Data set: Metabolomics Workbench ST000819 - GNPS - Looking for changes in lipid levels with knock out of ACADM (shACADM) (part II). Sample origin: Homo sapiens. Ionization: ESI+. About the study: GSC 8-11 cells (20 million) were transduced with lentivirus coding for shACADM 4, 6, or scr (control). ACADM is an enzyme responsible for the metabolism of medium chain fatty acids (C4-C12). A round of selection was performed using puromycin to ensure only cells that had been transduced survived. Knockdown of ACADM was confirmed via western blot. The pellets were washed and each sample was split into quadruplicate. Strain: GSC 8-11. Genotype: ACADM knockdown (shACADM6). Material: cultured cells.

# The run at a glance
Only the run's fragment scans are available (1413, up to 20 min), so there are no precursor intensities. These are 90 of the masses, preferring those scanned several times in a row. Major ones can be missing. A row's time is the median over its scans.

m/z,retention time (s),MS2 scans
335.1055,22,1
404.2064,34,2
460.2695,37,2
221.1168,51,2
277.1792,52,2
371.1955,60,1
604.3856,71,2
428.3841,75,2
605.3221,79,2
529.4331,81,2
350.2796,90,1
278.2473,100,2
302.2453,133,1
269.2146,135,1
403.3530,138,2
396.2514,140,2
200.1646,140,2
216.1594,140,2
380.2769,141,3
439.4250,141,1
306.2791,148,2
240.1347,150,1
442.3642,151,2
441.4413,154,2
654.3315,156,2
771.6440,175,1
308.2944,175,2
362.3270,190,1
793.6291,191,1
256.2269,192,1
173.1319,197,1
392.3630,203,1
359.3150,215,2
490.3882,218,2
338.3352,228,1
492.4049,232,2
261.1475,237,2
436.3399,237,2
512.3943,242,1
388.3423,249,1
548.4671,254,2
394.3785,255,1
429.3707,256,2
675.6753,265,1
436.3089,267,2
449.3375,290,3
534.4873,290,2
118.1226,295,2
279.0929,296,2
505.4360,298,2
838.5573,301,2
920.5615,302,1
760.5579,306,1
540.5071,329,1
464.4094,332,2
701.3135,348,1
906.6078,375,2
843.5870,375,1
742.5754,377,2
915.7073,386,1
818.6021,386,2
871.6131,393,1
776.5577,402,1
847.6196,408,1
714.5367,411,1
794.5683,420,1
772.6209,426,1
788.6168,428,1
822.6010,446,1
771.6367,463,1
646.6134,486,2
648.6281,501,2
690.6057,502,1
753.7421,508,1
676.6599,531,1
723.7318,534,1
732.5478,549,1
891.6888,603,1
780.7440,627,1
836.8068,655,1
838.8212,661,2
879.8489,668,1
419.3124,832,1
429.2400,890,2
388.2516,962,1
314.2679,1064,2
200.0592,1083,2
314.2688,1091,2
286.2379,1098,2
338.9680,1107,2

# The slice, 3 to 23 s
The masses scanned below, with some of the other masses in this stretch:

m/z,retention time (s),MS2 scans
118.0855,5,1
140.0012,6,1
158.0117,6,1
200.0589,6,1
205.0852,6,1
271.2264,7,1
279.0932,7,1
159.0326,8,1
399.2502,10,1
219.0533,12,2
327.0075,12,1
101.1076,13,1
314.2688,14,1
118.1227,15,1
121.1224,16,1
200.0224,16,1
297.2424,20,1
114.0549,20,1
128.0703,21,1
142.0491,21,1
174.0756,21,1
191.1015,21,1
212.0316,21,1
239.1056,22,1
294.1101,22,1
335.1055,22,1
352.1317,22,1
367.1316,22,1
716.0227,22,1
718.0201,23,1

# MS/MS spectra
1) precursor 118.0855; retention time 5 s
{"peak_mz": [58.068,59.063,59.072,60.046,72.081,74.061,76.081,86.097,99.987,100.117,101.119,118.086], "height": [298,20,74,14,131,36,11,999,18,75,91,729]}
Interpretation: The ion is C5H12NO2+.

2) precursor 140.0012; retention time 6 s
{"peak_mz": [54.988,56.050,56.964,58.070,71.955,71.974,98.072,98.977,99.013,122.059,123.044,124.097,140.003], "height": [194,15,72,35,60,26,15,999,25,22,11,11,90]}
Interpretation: Likely inorganic or metal-containing ion. Confidence 0.80.

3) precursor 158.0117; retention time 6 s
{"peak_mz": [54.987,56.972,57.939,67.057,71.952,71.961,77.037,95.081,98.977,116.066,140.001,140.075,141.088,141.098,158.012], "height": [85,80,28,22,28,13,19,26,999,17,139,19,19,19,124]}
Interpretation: Likely inorganic or metal-containing ion. Confidence 0.80.

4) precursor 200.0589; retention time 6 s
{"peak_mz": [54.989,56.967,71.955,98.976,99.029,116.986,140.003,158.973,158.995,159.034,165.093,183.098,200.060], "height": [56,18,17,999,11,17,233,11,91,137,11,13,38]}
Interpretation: Reads as calcium adduct ion (CaC7H14NO3+). Confidence 0.58.

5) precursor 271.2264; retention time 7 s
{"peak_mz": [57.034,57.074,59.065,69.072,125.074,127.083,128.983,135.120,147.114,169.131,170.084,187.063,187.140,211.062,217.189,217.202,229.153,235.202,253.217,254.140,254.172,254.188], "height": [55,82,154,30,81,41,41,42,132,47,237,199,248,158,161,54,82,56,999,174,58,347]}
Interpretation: Best ion formula, uncertain: C16H31O3+.

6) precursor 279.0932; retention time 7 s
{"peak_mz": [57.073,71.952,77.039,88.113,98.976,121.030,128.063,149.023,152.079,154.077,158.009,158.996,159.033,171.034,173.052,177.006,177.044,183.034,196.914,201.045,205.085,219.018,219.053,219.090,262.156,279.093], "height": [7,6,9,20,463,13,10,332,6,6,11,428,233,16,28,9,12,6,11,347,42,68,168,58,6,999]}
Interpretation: The ion is C18H16OP+. Some main peaks are unassigned, so the spectrum may be mixed.

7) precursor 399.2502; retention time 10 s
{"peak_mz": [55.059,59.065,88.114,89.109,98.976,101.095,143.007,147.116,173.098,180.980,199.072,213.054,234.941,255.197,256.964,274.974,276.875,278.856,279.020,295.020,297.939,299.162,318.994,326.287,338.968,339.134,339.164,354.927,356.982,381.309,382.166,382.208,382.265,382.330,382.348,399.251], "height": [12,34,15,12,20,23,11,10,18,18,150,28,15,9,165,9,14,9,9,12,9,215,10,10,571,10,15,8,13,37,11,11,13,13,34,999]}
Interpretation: Best ion formula, uncertain: C18H40O7P+.

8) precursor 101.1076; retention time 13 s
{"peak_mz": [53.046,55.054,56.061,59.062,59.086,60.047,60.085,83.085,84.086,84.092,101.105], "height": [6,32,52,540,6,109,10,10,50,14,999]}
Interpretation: Mass differences fit C3H6 to 59.062. Small ions: 55.054 C4H7+. No confident formula. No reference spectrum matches.

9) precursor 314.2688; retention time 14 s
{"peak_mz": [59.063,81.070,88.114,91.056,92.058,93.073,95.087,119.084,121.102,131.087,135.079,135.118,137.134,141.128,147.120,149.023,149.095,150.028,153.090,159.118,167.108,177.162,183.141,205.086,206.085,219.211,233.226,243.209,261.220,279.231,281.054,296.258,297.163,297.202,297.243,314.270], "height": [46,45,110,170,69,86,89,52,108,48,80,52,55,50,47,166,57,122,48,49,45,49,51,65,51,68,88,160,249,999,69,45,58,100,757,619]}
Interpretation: Mass differences fit NH3 to 297.243, H2O + NH3 to 279.231. Tentative formulas, best first: C18H36NO3+ 0.94. Top candidate: [M+H]+ of C18H35NO3. Assuming C18H36NO3+: assigned product ions: 297.243 C18H33O3+, 296.258 C18H34NO2+, 279.231 C18H31O2+, 261.220 C18H29O+, 233.226 C17H29+, 219.211 C16H27+, 159.118 C12H15+, 153.090 C9H13O2+, 141.128 C9H17O+, 131.087 C10H11+, 121.102 C9H13+, 81.070 C6H9+. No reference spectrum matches.

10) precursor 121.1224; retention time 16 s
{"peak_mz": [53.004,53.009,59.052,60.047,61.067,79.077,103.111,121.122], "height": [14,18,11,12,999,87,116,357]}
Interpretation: Best ion formula, uncertain: C6H17O2+. Some main peaks are unassigned, so the spectrum may be mixed.

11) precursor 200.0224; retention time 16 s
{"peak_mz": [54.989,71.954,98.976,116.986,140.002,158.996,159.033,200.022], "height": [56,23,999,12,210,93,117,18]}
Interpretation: Reads as calcium adduct ion (CaC6H10NO4+). Confidence 0.80.

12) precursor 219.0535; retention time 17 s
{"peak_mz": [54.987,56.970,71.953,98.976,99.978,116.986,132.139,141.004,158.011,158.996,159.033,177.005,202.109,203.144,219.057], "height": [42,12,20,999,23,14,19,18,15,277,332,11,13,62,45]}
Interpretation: Likely metal adduct ion. Confidence 0.60.

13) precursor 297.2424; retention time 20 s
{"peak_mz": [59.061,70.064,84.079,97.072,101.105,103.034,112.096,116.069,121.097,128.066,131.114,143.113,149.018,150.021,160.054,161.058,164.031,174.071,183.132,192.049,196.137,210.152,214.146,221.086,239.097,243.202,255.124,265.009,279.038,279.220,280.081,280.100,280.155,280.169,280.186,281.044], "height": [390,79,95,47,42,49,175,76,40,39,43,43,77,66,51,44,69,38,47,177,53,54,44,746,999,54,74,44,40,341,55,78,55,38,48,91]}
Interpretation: Small ions: 70.064 C4H8N+, 59.061 C2H7N2+. No confident formula. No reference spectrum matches.

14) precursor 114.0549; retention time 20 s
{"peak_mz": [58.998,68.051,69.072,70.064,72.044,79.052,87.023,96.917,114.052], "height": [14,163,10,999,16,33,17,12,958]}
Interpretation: Mass differences fit CO2 to 70.064. Small ions: 70.064 C4H8N+. Tentative formulas, best first: C5H8NO2+ 0.67. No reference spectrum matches.

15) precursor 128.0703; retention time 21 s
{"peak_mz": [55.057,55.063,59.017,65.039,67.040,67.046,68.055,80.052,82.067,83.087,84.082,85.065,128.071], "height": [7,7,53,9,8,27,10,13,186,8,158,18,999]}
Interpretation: Best ion formula, uncertain: C6H10NO2+. Possibly formed in the source.

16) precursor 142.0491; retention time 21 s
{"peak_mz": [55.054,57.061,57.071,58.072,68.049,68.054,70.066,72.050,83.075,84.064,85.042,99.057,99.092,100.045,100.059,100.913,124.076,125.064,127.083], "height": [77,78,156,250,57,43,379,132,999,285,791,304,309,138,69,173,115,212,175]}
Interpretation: Small ions: 68.049 C4H6N+, 55.054 C4H7+. No confident formula. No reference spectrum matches.

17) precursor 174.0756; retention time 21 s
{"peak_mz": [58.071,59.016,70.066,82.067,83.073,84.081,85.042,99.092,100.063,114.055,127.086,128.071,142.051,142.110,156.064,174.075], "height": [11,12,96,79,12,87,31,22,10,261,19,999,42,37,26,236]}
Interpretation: Best ion formula, uncertain: C7H12NO4+. This ion alone may not settle the call. Confidence 0.58.
Peak assignments: 70.066 C4H8N+; 84.081 C5H10N+; 114.055 C5H8NO2+; 128.071 C6H10NO2+; 142.051 C6H8NO3+; 174.075 C7H12NO4+ (precursor)

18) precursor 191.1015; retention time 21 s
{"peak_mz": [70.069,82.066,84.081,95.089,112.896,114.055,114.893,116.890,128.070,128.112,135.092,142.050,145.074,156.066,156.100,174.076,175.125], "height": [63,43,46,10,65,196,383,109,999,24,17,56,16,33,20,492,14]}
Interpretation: Best ion formula, uncertain: C7H15N2O4+. Confidence 0.71.
Peak assignments: 84.081 C5H10N+; 114.055 C5H8NO2+; 128.070 C6H10NO2+; 142.050 C6H8NO3+; 174.076 C7H12NO4+

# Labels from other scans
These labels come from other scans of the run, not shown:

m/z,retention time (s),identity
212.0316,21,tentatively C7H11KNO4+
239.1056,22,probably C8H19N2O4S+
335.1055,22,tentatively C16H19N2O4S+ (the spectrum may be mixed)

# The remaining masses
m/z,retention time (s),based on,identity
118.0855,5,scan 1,probably C5H12NO2+
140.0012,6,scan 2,probably an inorganic or metal-containing ion
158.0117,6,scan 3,probably an inorganic or metal-containing ion
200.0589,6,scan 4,probably a calcium adduct ion
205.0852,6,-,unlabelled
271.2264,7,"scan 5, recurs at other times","tentatively C16H31O3+ (perhaps background, or a peak's tail)"
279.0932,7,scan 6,probably C18H16OP+ (the spectrum may be mixed)
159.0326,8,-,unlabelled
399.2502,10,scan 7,tentatively C18H40O7P+
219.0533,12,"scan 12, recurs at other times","probably a metal adduct ion (perhaps background, or a peak's tail)"
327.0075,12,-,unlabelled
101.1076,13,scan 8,unlabelled
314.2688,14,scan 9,unlabelled
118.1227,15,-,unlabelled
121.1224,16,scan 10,tentatively C6H17O2+ (the spectrum may be mixed)
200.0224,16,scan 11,probably a calcium adduct ion
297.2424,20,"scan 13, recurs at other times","unlabelled (perhaps background, or a peak's tail)"
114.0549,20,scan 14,unlabelled
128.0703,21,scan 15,tentatively C6H10NO2+
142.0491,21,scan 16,unlabelled
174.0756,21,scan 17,tentatively C7H12NO4+
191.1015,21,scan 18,tentatively C7H15N2O4+
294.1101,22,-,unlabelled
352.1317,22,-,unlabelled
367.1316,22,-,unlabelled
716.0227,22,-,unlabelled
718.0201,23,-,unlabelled